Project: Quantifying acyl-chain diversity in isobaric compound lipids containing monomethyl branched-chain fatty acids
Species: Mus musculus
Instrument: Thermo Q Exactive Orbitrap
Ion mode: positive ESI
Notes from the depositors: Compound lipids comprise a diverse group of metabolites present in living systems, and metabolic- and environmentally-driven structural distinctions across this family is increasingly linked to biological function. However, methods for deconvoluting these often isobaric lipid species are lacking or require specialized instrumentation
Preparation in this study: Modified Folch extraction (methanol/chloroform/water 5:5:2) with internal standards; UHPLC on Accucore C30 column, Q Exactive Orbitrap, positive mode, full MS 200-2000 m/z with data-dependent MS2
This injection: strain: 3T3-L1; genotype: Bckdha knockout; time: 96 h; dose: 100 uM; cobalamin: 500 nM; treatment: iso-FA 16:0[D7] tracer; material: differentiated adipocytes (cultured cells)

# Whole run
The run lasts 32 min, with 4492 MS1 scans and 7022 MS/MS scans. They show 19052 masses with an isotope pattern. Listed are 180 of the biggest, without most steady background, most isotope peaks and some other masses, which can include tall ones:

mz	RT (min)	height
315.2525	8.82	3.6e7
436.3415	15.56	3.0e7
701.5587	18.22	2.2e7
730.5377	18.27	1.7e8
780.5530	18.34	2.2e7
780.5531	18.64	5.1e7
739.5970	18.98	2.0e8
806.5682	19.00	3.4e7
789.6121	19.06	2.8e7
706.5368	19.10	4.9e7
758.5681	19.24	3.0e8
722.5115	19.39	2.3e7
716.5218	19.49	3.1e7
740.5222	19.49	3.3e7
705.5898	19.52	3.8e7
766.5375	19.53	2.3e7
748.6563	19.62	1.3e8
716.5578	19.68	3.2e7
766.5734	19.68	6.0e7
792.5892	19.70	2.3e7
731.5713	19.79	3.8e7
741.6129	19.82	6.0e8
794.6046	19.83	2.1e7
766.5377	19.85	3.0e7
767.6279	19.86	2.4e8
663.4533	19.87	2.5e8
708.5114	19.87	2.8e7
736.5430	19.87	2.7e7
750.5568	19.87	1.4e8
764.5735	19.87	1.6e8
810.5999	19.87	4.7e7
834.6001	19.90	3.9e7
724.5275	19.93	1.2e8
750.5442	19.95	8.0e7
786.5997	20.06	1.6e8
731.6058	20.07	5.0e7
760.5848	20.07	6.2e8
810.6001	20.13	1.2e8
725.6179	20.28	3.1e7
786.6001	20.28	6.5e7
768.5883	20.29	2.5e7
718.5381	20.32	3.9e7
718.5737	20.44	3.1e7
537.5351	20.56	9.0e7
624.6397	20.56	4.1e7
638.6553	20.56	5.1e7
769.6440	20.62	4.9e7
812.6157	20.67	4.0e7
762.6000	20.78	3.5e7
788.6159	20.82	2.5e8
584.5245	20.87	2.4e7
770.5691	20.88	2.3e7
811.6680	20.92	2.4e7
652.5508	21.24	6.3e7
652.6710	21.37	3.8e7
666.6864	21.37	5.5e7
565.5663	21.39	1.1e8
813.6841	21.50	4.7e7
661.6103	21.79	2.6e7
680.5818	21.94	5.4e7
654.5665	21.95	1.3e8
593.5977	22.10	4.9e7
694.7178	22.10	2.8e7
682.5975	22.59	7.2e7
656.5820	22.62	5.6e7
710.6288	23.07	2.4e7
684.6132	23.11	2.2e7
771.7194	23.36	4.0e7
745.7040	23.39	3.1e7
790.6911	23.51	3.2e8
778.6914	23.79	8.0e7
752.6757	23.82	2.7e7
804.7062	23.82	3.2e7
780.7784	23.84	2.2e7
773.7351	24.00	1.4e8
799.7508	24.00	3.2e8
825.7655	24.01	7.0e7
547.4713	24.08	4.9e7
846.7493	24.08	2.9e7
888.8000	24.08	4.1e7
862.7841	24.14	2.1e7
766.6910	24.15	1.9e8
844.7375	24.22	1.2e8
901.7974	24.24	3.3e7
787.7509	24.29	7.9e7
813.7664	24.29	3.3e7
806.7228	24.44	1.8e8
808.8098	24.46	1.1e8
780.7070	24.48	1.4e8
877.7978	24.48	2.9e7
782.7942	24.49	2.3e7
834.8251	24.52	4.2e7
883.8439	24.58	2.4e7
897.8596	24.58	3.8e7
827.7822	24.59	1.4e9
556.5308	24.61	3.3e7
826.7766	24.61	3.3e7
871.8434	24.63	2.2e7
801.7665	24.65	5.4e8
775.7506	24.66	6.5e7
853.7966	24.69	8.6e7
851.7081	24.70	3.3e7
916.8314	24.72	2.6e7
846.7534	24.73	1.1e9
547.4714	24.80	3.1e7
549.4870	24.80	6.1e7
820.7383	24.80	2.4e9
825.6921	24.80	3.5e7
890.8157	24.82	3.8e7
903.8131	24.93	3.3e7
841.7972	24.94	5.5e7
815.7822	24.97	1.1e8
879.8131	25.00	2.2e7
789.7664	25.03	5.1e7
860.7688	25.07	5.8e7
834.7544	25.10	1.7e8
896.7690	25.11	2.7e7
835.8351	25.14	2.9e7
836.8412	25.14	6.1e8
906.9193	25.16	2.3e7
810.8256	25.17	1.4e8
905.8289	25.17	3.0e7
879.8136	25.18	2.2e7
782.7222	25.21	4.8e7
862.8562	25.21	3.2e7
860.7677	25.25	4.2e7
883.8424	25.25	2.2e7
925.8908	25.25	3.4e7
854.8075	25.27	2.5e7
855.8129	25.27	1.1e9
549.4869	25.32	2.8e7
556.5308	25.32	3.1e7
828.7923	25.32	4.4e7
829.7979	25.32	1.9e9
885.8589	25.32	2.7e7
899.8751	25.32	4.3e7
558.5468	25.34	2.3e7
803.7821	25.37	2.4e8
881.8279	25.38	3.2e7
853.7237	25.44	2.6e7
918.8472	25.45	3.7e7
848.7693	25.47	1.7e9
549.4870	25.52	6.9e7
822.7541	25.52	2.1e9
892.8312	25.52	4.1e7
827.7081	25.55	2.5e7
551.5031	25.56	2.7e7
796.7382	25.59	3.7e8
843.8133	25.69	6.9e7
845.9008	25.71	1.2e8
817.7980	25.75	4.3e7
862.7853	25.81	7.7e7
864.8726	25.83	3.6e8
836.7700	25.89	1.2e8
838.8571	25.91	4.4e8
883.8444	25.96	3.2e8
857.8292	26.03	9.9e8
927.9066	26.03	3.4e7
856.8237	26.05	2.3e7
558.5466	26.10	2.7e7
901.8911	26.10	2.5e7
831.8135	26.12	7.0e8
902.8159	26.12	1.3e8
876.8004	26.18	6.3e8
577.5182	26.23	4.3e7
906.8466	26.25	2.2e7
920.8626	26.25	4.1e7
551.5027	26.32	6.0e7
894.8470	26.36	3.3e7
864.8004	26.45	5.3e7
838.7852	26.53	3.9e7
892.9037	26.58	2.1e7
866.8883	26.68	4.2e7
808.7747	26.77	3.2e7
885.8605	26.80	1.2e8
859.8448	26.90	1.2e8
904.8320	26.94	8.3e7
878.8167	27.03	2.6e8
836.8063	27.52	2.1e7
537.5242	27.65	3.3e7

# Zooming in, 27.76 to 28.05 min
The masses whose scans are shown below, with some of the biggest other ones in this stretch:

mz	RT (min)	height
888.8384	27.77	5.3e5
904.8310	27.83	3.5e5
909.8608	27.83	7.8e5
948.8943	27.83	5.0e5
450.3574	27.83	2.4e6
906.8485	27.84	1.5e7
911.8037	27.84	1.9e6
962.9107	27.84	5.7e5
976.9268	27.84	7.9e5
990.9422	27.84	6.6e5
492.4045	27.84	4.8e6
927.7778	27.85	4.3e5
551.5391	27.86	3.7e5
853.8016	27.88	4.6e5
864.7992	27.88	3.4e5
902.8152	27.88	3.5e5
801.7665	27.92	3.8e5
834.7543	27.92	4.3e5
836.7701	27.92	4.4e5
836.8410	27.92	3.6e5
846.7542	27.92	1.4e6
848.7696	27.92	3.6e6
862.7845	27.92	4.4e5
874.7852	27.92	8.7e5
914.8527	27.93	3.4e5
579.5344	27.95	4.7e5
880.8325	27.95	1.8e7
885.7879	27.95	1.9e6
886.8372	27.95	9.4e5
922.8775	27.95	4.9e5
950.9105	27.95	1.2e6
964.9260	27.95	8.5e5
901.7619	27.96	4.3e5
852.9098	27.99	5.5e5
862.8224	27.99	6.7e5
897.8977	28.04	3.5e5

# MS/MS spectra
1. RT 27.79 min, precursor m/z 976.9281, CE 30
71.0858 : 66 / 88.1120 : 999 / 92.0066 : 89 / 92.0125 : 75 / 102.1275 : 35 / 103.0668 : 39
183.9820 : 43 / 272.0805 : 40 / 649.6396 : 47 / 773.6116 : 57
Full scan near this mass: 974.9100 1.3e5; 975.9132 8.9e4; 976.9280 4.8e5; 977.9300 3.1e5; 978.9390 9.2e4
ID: Ion formula probably C62H122NO6+. Estimated probability 0.54.
Annotated peaks: 71.0858 C5H11+

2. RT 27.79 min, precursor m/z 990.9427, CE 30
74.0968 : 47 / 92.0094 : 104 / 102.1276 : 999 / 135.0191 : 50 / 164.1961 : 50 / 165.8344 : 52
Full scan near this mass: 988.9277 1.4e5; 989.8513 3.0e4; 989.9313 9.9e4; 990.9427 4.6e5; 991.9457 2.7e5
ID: Ion formula probably C63H124NO6+. Estimated probability 0.72.

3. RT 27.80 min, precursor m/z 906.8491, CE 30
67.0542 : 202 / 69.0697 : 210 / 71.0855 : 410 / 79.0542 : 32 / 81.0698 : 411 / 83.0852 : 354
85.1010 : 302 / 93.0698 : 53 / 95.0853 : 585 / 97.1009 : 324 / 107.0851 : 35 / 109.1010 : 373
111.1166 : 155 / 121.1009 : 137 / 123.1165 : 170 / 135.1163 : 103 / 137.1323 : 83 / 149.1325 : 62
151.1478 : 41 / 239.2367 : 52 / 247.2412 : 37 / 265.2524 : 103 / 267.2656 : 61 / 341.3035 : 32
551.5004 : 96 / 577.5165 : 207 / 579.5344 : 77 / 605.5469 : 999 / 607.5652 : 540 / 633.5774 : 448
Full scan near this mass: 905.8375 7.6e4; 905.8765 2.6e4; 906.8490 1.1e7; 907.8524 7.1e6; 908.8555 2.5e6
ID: triacylglycerol; TG 54:1; C57H108O6; [M+NH4]+.
Annotated peaks: 67.0542 C5H7+ | 69.0697 C5H9+ | 71.0855 C5H11+ | 81.0698 C6H9+ | 83.0852 C6H11+ | 85.1010 C6H13+ | 93.0698 C7H9+ | 95.0853 C7H11+ | 97.1009 C7H13+ | 109.1010 C8H13+ | 111.1166 C8H15+ | 121.1009 C9H13+ | 123.1165 C9H15+ | 135.1163 C10H15+ | 137.1323 C10H17+ | 149.1325 C11H17+ | 151.1478 C11H19+ | 239.2367 C16H31O+ | 265.2524 C18H33O+ | 551.5004 C35H67O4+ | 577.5165 C37H69O4+ | 579.5344 C37H71O4+ | 605.5469 C39H73O4+ | 607.5652 C39H75O4+

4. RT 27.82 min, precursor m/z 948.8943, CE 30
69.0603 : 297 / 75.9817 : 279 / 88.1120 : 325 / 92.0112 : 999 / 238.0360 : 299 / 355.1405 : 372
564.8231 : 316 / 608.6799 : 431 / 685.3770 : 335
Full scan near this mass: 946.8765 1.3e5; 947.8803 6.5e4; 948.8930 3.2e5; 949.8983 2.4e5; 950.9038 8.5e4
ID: Ion formula probably C60H118NO6+.

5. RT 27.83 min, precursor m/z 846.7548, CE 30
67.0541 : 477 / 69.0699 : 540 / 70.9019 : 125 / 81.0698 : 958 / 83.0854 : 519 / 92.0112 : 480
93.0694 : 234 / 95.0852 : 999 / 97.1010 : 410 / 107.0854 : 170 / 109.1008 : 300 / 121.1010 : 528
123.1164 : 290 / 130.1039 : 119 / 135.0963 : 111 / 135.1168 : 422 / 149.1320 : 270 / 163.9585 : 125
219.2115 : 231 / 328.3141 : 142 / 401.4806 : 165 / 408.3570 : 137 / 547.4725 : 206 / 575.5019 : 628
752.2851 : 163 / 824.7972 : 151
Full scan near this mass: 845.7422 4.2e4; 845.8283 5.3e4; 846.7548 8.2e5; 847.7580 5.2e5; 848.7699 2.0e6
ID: Ion C53H100NO6+, likely [M+NH4]+ of C53H96O6; structure open. Estimated probability 0.97.
Annotated peaks: 67.0541 C5H7+ | 69.0699 C5H9+ | 81.0698 C6H9+ | 83.0854 C6H11+ | 93.0694 C7H9+ | 95.0852 C7H11+ | 97.1010 C7H13+ | 107.0854 C8H11+ | 109.1008 C8H13+ | 121.1010 C9H13+ | 123.1164 C9H15+ | 135.1168 C10H15+ | 149.1320 C11H17+ | 547.4725 C35H63O4+ | 575.5019 C37H67O4+

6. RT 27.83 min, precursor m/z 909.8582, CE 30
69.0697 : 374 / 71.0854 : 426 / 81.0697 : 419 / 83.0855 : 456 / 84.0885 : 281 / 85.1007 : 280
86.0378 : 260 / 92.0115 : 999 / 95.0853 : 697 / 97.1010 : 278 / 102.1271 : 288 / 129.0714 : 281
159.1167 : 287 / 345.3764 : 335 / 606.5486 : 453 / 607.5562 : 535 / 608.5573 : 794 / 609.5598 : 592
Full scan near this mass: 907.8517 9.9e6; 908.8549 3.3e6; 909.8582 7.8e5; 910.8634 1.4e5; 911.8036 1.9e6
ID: Ion formula probably C56H113N2O6+. Another ion of the same compound would help confirm this.

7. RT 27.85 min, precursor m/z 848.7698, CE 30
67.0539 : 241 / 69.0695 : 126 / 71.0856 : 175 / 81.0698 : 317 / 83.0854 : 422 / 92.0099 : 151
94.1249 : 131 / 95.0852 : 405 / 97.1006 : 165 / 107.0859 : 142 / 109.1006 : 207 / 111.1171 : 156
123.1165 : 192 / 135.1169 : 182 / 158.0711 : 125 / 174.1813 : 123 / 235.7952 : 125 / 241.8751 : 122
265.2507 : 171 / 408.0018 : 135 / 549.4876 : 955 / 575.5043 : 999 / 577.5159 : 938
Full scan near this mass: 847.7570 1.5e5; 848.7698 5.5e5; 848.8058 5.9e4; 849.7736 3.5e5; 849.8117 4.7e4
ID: Level 3: TG 50:2 | C53H98O6 | [M+NH4]+. Only the total of carbons and double bonds is known.
Annotated peaks: 67.0539 C5H7+ | 69.0695 C5H9+ | 71.0856 C5H11+ | 81.0698 C6H9+ | 83.0854 C6H11+ | 95.0852 C7H11+ | 97.1006 C7H13+ | 107.0859 C8H11+ | 109.1006 C8H13+ | 111.1171 C8H15+ | 123.1165 C9H15+ | 135.1169 C10H15+ | 549.4876 C35H65O4+ | 577.5159 C37H69O4+

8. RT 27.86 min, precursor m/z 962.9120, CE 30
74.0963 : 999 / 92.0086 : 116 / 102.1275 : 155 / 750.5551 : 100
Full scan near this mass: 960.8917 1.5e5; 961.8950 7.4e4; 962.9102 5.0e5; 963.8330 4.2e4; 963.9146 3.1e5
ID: Composition C61H120NO6+; not identified further. Estimated probability 0.97.

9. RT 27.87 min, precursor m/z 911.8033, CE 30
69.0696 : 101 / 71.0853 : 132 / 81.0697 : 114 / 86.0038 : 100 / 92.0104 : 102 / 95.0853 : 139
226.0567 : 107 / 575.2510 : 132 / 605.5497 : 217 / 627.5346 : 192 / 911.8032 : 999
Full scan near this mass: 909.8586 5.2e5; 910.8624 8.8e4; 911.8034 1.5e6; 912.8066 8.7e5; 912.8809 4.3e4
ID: Elutes with scan 3, and together they fit one molecule, C57H108O6, as [M+NH4]+ there and [M+Na]+ here. That would make the ion C57H108NaO6+.
Annotated peaks: 69.0696 C5H9+ | 71.0853 C5H11+ | 81.0697 C6H9+ | 95.0853 C7H11+ | 605.5497 C39H73O4+ | 911.8032 precursor

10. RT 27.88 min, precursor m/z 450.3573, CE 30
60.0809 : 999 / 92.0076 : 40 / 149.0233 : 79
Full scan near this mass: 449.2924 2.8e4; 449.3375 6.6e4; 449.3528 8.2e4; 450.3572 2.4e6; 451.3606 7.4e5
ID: Composition C27H48NO4+; not identified further. Estimated probability 0.97.
Annotated peaks: 60.0809 C3H10N+ | 149.0233 C8H5O3+

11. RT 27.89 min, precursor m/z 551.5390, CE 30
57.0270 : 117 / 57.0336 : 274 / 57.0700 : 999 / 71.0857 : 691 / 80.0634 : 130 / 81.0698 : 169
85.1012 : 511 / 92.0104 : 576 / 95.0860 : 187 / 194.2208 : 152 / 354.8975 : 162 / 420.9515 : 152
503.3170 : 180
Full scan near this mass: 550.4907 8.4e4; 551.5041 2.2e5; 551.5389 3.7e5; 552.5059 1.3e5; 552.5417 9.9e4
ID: By mass alone: 85.1012 C6H13+, 81.0698 C6H9+, 71.0857 C5H11+, 57.0700 C4H9+, 57.0336 C3H5O+.

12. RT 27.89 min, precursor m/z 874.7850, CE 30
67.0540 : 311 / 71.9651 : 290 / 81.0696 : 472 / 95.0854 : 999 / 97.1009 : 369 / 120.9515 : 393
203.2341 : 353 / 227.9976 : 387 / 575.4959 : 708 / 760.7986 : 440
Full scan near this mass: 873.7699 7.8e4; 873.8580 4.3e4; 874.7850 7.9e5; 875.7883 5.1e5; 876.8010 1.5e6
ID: Ion formula probably C55H104NO6+.
Annotated peaks: 67.0540 C5H7+ | 81.0696 C6H9+ | 95.0854 C7H11+ | 97.1009 C7H13+

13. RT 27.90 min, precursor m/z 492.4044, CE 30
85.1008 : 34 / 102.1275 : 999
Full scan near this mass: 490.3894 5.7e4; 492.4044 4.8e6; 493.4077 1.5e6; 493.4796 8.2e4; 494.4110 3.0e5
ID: Ion formula probably C30H54NO4+. Estimated probability 0.81.

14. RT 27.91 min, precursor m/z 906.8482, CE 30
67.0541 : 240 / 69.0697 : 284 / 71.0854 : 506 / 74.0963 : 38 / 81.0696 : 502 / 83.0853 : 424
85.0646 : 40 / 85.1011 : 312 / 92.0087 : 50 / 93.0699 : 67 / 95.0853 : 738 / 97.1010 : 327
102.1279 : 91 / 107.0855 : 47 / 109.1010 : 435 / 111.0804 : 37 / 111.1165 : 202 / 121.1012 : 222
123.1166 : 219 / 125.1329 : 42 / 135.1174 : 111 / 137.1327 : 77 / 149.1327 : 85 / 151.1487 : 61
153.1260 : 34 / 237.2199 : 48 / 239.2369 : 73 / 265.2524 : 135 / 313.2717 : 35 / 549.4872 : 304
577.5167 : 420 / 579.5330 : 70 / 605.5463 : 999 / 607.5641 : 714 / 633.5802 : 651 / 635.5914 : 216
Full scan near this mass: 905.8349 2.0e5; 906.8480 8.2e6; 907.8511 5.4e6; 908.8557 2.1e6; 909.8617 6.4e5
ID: [M+NH4]+ of TG 54:1, C57H108O6 (rule-based lipid annotation).
Annotated peaks: 67.0541 C5H7+ | 69.0697 C5H9+ | 71.0854 C5H11+ | 81.0696 C6H9+ | 83.0853 C6H11+ | 85.1011 C6H13+ | 93.0699 C7H9+ | 95.0853 C7H11+ | 97.1010 C7H13+ | 102.1279 C6H16N+ | 107.0855 C8H11+ | 109.1010 C8H13+ | 111.1165 C8H15+ | 121.1012 C9H13+ | 123.1166 C9H15+ | 125.1329 C9H17+ | 135.1174 C10H15+ | 137.1327 C10H17+ | 149.1327 C11H17+ | 151.1487 C11H19+ | 237.2199 C16H29O+ | 239.2369 C16H31O+ | 265.2524 C18H33O+ | 549.4872 C35H65O4+ | 577.5167 C37H69O4+ | 579.5330 C37H71O4+ | 607.5641 C39H75O4+ | 633.5802 C41H77O4+

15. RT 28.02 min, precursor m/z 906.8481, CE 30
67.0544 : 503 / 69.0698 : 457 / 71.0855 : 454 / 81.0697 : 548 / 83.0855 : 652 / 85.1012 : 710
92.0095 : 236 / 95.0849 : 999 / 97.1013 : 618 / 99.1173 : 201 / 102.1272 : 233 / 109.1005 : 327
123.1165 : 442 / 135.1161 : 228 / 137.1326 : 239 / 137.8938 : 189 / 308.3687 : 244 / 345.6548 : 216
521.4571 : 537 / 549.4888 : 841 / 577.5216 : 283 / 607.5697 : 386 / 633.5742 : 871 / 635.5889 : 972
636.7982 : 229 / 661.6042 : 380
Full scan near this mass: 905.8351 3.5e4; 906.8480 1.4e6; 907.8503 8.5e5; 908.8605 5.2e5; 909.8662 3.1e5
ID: Composition C57H112NO6+; not identified further. Estimated probability 0.97. Class: Glycerolipids.
Annotated peaks: 67.0544 C5H7+ | 69.0698 C5H9+ | 71.0855 C5H11+ | 81.0697 C6H9+ | 83.0855 C6H11+ | 85.1012 C6H13+ | 95.0849 C7H11+ | 97.1013 C7H13+ | 99.1173 C7H15+ | 109.1005 C8H13+ | 123.1165 C9H15+ | 135.1161 C10H15+ | 137.1326 C10H17+

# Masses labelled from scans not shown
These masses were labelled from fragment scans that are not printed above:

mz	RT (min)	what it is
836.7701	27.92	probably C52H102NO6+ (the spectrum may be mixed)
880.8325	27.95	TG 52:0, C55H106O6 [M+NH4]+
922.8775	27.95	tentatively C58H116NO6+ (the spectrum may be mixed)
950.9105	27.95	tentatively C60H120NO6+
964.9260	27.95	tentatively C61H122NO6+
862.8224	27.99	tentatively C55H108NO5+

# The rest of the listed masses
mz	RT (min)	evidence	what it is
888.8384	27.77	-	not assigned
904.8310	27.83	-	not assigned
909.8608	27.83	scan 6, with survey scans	probably an isotope peak of 906.8485, and not the ion that its scan alone suggests
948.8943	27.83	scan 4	tentatively C60H118NO6+
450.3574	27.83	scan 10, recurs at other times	C27H48NO4+ (perhaps background, or a peak's tail)
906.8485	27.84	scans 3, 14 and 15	TG 54:1, C57H108O6 [M+NH4]+
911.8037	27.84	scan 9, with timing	probably [M+Na]+ of the molecule that gives 906.8485 (TG 54:1)
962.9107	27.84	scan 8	C61H120NO6+
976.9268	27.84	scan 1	tentatively C62H122NO6+
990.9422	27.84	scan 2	tentatively C63H124NO6+
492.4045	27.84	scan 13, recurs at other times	tentatively C30H54NO4+ (perhaps background, or a peak's tail)
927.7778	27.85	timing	probably [M+K]+ of the molecule that gives 906.8485 (TG 54:1)
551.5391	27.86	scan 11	not assigned
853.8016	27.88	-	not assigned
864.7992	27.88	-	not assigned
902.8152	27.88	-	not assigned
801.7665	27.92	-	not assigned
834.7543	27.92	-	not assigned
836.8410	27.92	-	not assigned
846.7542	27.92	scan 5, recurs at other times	probably C53H96O6 [M+NH4]+ (perhaps background, or a peak's tail)
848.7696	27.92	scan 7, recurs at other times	TG 50:2, C53H98O6 [M+NH4]+ (perhaps background, or a peak's tail)
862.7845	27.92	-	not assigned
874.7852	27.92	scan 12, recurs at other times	tentatively C55H104NO6+ (perhaps background, or a peak's tail)
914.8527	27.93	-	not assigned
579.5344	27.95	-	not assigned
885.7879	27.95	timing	probably [M+Na]+ of the molecule that gives 880.8325 (TG 52:0)
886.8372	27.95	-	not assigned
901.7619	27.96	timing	probably [M+K]+ of the molecule that gives 880.8325 (TG 52:0)
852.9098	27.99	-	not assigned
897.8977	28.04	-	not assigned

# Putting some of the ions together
- At 27.84 min, 3 masses probably come from one molecule, TG 54:1 (C57H108O6): 906.8485 [M+NH4]+, 911.8037 [M+Na]+ and 927.7778 [M+K]+.
- At 27.95 min, 3 masses probably come from one molecule, TG 52:0 (C55H106O6): 880.8325 [M+NH4]+, 885.7879 [M+Na]+ and 901.7619 [M+K]+.